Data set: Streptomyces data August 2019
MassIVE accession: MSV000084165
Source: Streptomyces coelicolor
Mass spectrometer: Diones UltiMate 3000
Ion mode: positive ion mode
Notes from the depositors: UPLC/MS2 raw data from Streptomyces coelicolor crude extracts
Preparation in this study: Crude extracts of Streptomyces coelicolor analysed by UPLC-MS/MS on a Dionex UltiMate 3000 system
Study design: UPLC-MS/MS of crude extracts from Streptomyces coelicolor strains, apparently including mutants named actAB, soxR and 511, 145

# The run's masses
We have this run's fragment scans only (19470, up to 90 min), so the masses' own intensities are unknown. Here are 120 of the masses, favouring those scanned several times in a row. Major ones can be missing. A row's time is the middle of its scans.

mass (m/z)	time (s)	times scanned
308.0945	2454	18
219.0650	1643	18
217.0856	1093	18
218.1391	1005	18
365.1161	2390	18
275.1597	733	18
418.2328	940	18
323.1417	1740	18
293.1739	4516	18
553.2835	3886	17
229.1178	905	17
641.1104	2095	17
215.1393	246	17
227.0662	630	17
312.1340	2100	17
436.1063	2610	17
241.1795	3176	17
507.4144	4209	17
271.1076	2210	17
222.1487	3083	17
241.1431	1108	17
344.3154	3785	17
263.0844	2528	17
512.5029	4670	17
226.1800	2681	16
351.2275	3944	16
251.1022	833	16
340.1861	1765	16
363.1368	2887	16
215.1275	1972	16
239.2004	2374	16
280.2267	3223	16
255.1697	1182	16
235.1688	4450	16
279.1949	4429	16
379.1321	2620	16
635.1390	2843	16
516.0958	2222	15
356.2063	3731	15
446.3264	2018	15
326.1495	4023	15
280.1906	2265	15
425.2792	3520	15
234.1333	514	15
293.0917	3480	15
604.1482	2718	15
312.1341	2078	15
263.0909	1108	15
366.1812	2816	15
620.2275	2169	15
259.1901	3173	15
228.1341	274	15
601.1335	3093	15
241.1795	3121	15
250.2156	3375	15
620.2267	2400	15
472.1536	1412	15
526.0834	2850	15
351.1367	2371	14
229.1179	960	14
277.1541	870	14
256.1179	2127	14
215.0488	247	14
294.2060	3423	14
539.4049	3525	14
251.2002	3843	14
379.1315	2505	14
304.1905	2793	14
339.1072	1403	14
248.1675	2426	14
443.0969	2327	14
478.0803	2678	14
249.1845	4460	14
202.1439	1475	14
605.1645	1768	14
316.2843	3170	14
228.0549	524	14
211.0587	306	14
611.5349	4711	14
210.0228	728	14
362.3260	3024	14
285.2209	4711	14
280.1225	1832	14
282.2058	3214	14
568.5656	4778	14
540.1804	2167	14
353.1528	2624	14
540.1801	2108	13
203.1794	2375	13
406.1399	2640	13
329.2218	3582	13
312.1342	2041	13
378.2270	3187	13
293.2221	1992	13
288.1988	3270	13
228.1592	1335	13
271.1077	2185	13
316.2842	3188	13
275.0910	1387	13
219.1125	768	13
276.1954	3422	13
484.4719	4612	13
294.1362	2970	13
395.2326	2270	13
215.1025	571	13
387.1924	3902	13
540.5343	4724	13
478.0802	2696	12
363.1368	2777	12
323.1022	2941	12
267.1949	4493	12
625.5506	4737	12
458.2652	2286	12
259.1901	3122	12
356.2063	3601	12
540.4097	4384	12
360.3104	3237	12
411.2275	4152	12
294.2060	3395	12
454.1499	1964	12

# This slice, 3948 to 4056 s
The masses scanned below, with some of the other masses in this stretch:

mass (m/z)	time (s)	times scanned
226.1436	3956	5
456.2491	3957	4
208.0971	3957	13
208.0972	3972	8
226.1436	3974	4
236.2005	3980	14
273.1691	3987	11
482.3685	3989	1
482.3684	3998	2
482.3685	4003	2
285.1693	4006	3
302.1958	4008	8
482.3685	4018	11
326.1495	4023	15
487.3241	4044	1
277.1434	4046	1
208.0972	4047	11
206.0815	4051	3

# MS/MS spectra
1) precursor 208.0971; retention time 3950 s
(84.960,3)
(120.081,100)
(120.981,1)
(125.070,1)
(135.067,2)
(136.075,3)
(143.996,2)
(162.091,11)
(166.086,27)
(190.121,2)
Tentatively N-acetylphenylalanine, CC(=O)NC(Cc1ccccc1)C(=O)O (C11H13NO3, [M+H]+).
Ranked candidates for C11H13NO3 [M+H]+: 61% N-acetylphenylalanine, CC(=O)NC(Cc1ccccc1)C(=O)O; 39% something else
Fragment ions: 120.081 = C8H10N+ (C3H4O3 lost); 162.091 = C10H12NO+ (CH2O2 lost); 166.086 = C9H12NO2+ (C2H2O lost)

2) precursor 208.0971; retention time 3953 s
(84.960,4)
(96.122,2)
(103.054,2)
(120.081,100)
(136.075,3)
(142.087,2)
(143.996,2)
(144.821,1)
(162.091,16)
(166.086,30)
Tentatively N-acetylphenylalanine, CC(=O)NC(Cc1ccccc1)C(=O)O (C11H13NO3, [M+H]+).
Ranked candidates for C11H13NO3 [M+H]+: 61% N-acetylphenylalanine, CC(=O)NC(Cc1ccccc1)C(=O)O; 39% something else
Fragment ions: 120.081 = C8H10N+ (C3H4O3 lost); 162.091 = C10H12NO+ (CH2O2 lost); 166.086 = C9H12NO2+ (C2H2O lost)

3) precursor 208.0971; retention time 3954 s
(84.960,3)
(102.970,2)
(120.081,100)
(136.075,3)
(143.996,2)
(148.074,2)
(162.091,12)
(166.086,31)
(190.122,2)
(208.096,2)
Tentatively N-acetylphenylalanine, CC(=O)NC(Cc1ccccc1)C(=O)O (C11H13NO3, [M+H]+).
Ranked candidates for C11H13NO3 [M+H]+: 61% N-acetylphenylalanine, CC(=O)NC(Cc1ccccc1)C(=O)O; 39% something else
Fragment ions: 120.081 = C8H10N+ (C3H4O3 lost); 162.091 = C10H12NO+ (CH2O2 lost); 166.086 = C9H12NO2+ (C2H2O lost); 208.096 = precursor

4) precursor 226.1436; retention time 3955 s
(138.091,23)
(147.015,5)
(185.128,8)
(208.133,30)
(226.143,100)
Ion C12H20NO3+, likely [M+H]+ of C12H19NO3; structure open.
Fragment ions: 138.091 = C8H12NO+ (C4H8O2 lost); 208.133 = C12H18NO2+ (H2O lost); 226.143 = precursor

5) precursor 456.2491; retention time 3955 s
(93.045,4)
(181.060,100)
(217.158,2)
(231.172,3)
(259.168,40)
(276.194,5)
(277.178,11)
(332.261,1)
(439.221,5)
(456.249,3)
Ion formula C25H34N3O5+; adduct and structure open.
Fragment ions: 93.045 = C5H5N2+; 181.060 = C8H9N2O3+; 259.168 = C17H23O2+; 276.194 = C17H26NO2+; 277.178 = C17H25O3+; 439.221 = C25H31N2O5+ (NH3 lost); 456.249 = precursor

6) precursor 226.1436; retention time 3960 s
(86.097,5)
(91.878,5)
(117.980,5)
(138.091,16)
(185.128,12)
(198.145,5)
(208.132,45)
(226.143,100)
Ion C12H20NO3+, likely [M+H]+ of C12H19NO3; structure open.
Fragment ions: 86.097 = C5H12N+; 138.091 = C8H12NO+ (C4H8O2 lost); 208.132 = C12H18NO2+ (H2O lost); 226.143 = precursor

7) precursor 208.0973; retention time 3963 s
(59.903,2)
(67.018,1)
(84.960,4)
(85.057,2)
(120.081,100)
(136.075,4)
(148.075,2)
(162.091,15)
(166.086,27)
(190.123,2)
Tentatively N-acetylphenylalanine, CC(=O)NC(Cc1ccccc1)C(=O)O (C11H13NO3, [M+H]+).
Ranked candidates for C11H13NO3 [M+H]+: 61% N-acetylphenylalanine, CC(=O)NC(Cc1ccccc1)C(=O)O; 39% something else
Fragment ions: 120.081 = C8H10N+ (C3H4O3 lost); 162.091 = C10H12NO+ (CH2O2 lost); 166.086 = C9H12NO2+ (C2H2O lost)

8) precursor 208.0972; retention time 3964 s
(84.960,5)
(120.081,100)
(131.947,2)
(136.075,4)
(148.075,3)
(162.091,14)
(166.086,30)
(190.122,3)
Tentatively N-acetylphenylalanine, CC(=O)NC(Cc1ccccc1)C(=O)O (C11H13NO3, [M+H]+).
Ranked candidates for C11H13NO3 [M+H]+: 61% N-acetylphenylalanine, CC(=O)NC(Cc1ccccc1)C(=O)O; 39% something else
Fragment ions: 120.081 = C8H10N+ (C3H4O3 lost); 136.075 = C8H10NO+ (C3H4O2 lost); 162.091 = C10H12NO+ (CH2O2 lost); 166.086 = C9H12NO2+ (C2H2O lost)

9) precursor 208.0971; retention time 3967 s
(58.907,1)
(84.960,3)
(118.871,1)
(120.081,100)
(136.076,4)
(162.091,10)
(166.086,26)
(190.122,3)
Tentatively N-acetylphenylalanine, CC(=O)NC(Cc1ccccc1)C(=O)O (C11H13NO3, [M+H]+). Class: Carboxylic acids and derivatives.
Ranked candidates for C11H13NO3 [M+H]+: 61% N-acetylphenylalanine, CC(=O)NC(Cc1ccccc1)C(=O)O; 39% something else
Fragment ions: 120.081 = C8H10N+ (C3H4O3 lost); 162.091 = C10H12NO+ (CH2O2 lost); 166.086 = C9H12NO2+ (C2H2O lost)

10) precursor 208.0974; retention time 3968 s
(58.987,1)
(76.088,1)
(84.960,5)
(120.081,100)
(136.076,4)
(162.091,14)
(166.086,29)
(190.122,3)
Tentatively N-acetylphenylalanine, CC(=O)NC(Cc1ccccc1)C(=O)O (C11H13NO3, [M+H]+).
Ranked candidates for C11H13NO3 [M+H]+: 61% N-acetylphenylalanine, CC(=O)NC(Cc1ccccc1)C(=O)O; 39% something else
Fragment ions: 120.081 = C8H10N+ (C3H4O3 lost); 162.091 = C10H12NO+ (CH2O2 lost); 166.086 = C9H12NO2+ (C2H2O lost)

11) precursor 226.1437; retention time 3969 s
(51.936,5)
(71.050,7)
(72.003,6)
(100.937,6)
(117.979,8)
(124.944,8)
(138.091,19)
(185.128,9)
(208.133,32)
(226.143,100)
Ion C12H20NO3+, likely [M+H]+ of C12H19NO3; structure open. A better scan would help confirm this.
Fragment ions: 71.050 = C4H7O+; 138.091 = C8H12NO+ (C4H8O2 lost); 208.133 = C12H18NO2+ (H2O lost); 226.143 = precursor

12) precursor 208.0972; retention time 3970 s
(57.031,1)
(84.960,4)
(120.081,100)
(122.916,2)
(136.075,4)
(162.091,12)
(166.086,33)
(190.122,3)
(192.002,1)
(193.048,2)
Tentatively N-acetylphenylalanine, CC(=O)NC(Cc1ccccc1)C(=O)O (C11H13NO3, [M+H]+).
Ranked candidates for C11H13NO3 [M+H]+: 61% N-acetylphenylalanine, CC(=O)NC(Cc1ccccc1)C(=O)O; 39% something else
Fragment ions: 120.081 = C8H10N+ (C3H4O3 lost); 136.075 = C8H10NO+ (C3H4O2 lost); 162.091 = C10H12NO+ (CH2O2 lost); 166.086 = C9H12NO2+ (C2H2O lost)

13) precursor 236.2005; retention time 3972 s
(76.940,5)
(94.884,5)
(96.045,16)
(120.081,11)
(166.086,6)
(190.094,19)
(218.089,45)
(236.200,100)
Ion formula C15H26NO+; adduct and structure open. A better scan would help confirm this.

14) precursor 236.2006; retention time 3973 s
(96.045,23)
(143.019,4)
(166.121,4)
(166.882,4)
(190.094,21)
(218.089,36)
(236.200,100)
Ion formula C15H26NO+; adduct and structure open. A better scan would help confirm this.

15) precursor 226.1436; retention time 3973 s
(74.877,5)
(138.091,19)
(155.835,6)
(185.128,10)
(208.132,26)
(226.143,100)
Ion C12H20NO3+, likely [M+H]+ of C12H19NO3; structure open.
Fragment ions: 138.091 = C8H12NO+ (C4H8O2 lost); 208.132 = C12H18NO2+ (H2O lost); 226.143 = precursor

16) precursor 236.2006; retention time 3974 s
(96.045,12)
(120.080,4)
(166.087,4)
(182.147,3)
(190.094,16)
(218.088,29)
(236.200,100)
Ion formula C15H26NO+; adduct and structure open. A better scan would help confirm this.

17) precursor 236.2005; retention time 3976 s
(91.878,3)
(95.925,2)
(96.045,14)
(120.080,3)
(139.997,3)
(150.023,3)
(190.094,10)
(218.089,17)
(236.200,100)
Ion formula C15H26NO+; adduct and structure open. A better scan would help confirm this.

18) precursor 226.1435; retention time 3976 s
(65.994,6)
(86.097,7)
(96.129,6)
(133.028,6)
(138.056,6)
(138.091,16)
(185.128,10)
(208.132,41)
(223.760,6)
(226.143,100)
Ion C12H20NO3+, likely [M+H]+ of C12H19NO3; structure open. A better scan would help confirm this.
Fragment ions: 86.097 = C5H12N+; 138.091 = C8H12NO+ (C4H8O2 lost); 208.132 = C12H18NO2+ (H2O lost); 226.143 = precursor

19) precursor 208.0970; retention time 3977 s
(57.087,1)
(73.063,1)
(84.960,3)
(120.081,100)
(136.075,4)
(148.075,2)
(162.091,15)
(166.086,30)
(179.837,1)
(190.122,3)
Tentatively N-acetylphenylalanine, CC(=O)NC(Cc1ccccc1)C(=O)O (C11H13NO3, [M+H]+).
Ranked candidates for C11H13NO3 [M+H]+: 61% N-acetylphenylalanine, CC(=O)NC(Cc1ccccc1)C(=O)O; 39% something else
Fragment ions: 120.081 = C8H10N+ (C3H4O3 lost); 162.091 = C10H12NO+ (CH2O2 lost); 166.086 = C9H12NO2+ (C2H2O lost)

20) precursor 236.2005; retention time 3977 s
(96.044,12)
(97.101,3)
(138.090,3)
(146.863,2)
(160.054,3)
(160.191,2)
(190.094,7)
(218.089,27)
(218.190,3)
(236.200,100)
Tentative composition C15H26NO+.

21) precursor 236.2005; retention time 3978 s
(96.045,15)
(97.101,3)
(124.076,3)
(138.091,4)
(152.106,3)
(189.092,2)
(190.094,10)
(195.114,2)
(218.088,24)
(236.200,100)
Tentative composition C15H26NO+.

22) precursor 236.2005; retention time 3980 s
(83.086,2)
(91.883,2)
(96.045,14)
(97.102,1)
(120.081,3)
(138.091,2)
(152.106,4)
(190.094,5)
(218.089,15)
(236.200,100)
Ion formula C15H26NO+; adduct and structure open. A better scan would help confirm this.
Fragment ions: 83.086 = C6H11+; 96.045 = C5H6NO+; 97.102 = C7H13+; 120.081 = C8H10N+; 138.091 = C8H12NO+ (C7H14 lost); 152.106 = C9H14NO+ (C6H12 lost); 236.200 = precursor

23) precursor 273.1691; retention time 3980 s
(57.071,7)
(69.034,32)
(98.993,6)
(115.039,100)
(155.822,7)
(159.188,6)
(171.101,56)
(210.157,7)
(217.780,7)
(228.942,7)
Tentatively dibutyl oxolane-2,5-dicarboxylate, CCCCOC(=O)C1CCC(C(=O)OCCCC)O1 (C14H24O5, [M+H]+).
Ranked candidates for C14H24O5 [M+H]+: 53% dibutyl oxolane-2,5-dicarboxylate, CCCCOC(=O)C1CCC(C(=O)OCCCC)O1; 6% bis(2-methylpropyl) oxolane-2,5-dicarboxylate, CC(C)COC(=O)C1CCC(C(=O)OCC(C)C)O1; 41% something else
Fragment ions: 57.071 = C4H9+; 69.034 = C4H5O+; 115.039 = C5H7O3+; 171.101 = C9H15O3+

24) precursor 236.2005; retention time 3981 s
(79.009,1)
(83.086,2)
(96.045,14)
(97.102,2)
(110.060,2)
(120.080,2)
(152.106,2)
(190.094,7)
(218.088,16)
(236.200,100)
Ion formula C15H26NO+; adduct and structure open. A better scan would help confirm this.

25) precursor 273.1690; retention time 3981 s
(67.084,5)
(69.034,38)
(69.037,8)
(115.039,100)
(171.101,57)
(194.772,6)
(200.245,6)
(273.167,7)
Tentatively dibutyl oxolane-2,5-dicarboxylate, CCCCOC(=O)C1CCC(C(=O)OCCCC)O1 (C14H24O5, [M+H]+).
Ranked candidates for C14H24O5 [M+H]+: 54% dibutyl oxolane-2,5-dicarboxylate, CCCCOC(=O)C1CCC(C(=O)OCCCC)O1; 6% bis(2-methylpropyl) oxolane-2,5-dicarboxylate, CC(C)COC(=O)C1CCC(C(=O)OCC(C)C)O1; 40% something else
Fragment ions: 69.034 = C4H5O+; 115.039 = C5H7O3+; 171.101 = C9H15O3+; 273.167 = precursor

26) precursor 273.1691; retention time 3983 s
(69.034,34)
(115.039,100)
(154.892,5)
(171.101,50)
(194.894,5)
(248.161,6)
Tentatively dibutyl oxolane-2,5-dicarboxylate, CCCCOC(=O)C1CCC(C(=O)OCCCC)O1 (C14H24O5, [M+H]+).
Ranked candidates for C14H24O5 [M+H]+: 55% dibutyl oxolane-2,5-dicarboxylate, CCCCOC(=O)C1CCC(C(=O)OCCCC)O1; 6% bis(2-methylpropyl) oxolane-2,5-dicarboxylate, CC(C)COC(=O)C1CCC(C(=O)OCC(C)C)O1; 39% something else
Fragment ions: 69.034 = C4H5O+; 115.039 = C5H7O3+; 171.101 = C9H15O3+

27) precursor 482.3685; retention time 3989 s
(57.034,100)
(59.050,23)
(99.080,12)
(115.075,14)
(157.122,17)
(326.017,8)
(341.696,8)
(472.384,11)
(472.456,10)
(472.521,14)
Ion C24H52NO8+, likely [M+NH4]+ of C24H48O8; structure open. Class: Organooxygen compounds. A better scan would help confirm this.
Ranked candidates for C24H48O8 [M+NH4]+: 18% C=CCOCC(C)OCC(C)OCC(C)OCC(C)OCC(C)OCC(C)OCC(C)O (in silico); 82% something else
Fragment ions: 57.034 = C3H5O+; 59.050 = C3H7O+; 99.080 = C6H11O+; 115.075 = C6H11O2+; 157.122 = C9H17O2+

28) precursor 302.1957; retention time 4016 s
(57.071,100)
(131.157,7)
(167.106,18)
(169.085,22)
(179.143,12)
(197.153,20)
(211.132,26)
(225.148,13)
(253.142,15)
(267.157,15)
Ion C15H28NO5+, likely [M+NH4]+ of C15H24O5; structure open.
Fragment ions: 57.071 = C4H9+; 167.106 = C10H15O2+; 169.085 = C9H13O3+; 179.143 = C12H19O+; 197.153 = C12H21O2+; 211.132 = C12H19O3+ (C3H9NO2 lost); 225.148 = C13H21O3+ (C2H7NO2 lost); 253.142 = C14H21O4+; 267.157 = C15H23O4+ (H2O + NH3 lost)

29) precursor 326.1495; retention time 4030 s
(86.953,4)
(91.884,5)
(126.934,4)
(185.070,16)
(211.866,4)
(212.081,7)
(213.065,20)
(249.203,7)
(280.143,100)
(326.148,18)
Ion C18H20N3O3+, likely [M+H]+ of C18H19N3O3; structure open.
Ranked candidates for C18H19N3O3 [M+H]+: 28% CCC(C)C(NC(=O)c1cc2c(cn1)[nH]c1ccccc12)C(=O)O; 5% CC(C)CC(NC(=O)c1cc2c(cn1)[nH]c1ccccc12)C(=O)O; 3% CCC(C)C(NC(=O)c1nccc2c1[nH]c1ccccc12)C(=O)O (in silico); 64% something else
Fragment ions: 185.070 = C11H9N2O+; 212.081 = C12H10N3O+; 213.065 = C12H9N2O2+; 280.143 = C17H18N3O+ (CH2O2 lost); 326.148 = precursor

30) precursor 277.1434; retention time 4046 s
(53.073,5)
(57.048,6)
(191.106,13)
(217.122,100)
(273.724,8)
Ion C16H21O4+, likely [M+H]+ of C16H20O4; structure open.
Fragment ions: 191.106 = C12H15O2+ (C4H6O2 lost); 217.122 = C14H17O2+ (C2H4O2 lost)

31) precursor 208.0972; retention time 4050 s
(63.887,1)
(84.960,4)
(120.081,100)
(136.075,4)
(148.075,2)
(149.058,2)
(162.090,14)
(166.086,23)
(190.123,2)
Putatively N-acetylphenylalanine (C11H13NO3, [M+H]+): CC(=O)NC(Cc1ccccc1)C(=O)O Isomers are not excluded.
Fragment ions: 120.081 = C8H10N+ phenylalanine immonium; 162.090 = C10H12NO+ (CH2O2 lost); 166.086 = C9H12NO2+ (C2H2O lost)

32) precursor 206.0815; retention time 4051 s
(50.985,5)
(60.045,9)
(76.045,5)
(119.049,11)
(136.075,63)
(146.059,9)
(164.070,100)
Ion formula C11H12NO3+; adduct and structure open.
Fragment ions: 60.045 = C2H6NO+; 119.049 = C8H7O+ (C3H5NO2 lost); 136.075 = C8H10NO+ (C3H2O2 lost); 146.059 = C9H8NO+ (C2H4O2 lost); 164.070 = C9H10NO2+ (C2H2O lost)

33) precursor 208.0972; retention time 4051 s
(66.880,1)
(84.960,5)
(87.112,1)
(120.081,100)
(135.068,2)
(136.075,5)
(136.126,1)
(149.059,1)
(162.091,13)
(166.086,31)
[M+H]+ of N-acetylphenylalanine (C11H13NO3); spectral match. CC(=O)NC(Cc1ccccc1)C(=O)O.
Fragment ions: 120.081 = C8H10N+ phenylalanine immonium; 149.059 = C9H9O2+ (C2H5NO lost); 162.091 = C10H12NO+ (CH2O2 lost); 166.086 = C9H12NO2+ (C2H2O lost)

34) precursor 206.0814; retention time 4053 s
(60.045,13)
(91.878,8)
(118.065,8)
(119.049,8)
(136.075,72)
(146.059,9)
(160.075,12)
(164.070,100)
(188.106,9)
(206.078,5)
Ion formula C11H12NO3+; adduct and structure open.
Fragment ions: 60.045 = C2H6NO+; 118.065 = C8H8N+ (C3H4O3 lost); 119.049 = C8H7O+ (C3H5NO2 lost); 136.075 = C8H10NO+ (C3H2O2 lost); 146.059 = C9H8NO+ (C2H4O2 lost); 160.075 = C10H10NO+ (CH2O2 lost); 164.070 = C9H10NO2+ (C2H2O lost); 206.078 = precursor

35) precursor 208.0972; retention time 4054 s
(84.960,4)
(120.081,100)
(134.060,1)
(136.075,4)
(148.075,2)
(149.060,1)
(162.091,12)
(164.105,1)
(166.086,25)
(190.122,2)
[M+H]+, C11H13NO3, CC(=O)NC(Cc1ccccc1)C(=O)O, N-acetylphenylalanine [level 2] Stereochemistry is not determined.
Fragment ions: 120.081 = C8H10N+ phenylalanine immonium; 149.060 = C9H9O2+ (C2H5NO lost); 162.091 = C10H12NO+ (CH2O2 lost); 166.086 = C9H12NO2+ (C2H2O lost)

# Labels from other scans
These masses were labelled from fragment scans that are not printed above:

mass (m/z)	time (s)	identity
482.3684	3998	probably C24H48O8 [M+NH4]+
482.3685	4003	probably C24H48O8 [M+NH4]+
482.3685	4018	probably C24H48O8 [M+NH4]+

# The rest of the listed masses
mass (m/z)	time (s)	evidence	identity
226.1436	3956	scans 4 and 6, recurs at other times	probably C12H19NO3 [M+H]+ (perhaps background, or a peak's tail)
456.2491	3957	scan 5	C25H34N3O5+
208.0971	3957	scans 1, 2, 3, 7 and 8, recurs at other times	tentatively N-acetylphenylalanine, C11H13NO3 [M+H]+ (perhaps background, or a peak's tail)
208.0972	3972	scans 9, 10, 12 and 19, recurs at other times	tentatively N-acetylphenylalanine, C11H13NO3 [M+H]+ (perhaps background, or a peak's tail)
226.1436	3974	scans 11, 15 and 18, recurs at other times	probably C12H19NO3 [M+H]+ (perhaps background, or a peak's tail)
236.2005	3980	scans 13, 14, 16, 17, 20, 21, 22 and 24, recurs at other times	probably C15H26NO+ (perhaps background, or a peak's tail)
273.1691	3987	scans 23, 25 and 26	tentatively dibutyl oxolane-2,5-dicarboxylate, C14H24O5 [M+H]+
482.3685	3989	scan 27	probably C24H48O8 [M+NH4]+
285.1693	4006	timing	probably [M+H]+ of the molecule that gives 302.1958 (C15H24O5)
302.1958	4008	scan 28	probably C15H24O5 [M+NH4]+
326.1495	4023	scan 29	probably C18H19N3O3 [M+H]+
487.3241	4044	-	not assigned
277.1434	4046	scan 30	probably C16H20O4 [M+H]+
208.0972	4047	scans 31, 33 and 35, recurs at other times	putatively N-acetylphenylalanine, C11H13NO3 [M+H]+ (perhaps background, or a peak's tail)
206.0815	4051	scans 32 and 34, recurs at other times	C11H12NO3+ (perhaps background, or a peak's tail)

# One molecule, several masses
- At 4008 s, 2 masses probably come from one molecule, C15H24O5: 302.1958 [M+NH4]+ and 285.1693 [M+H]+.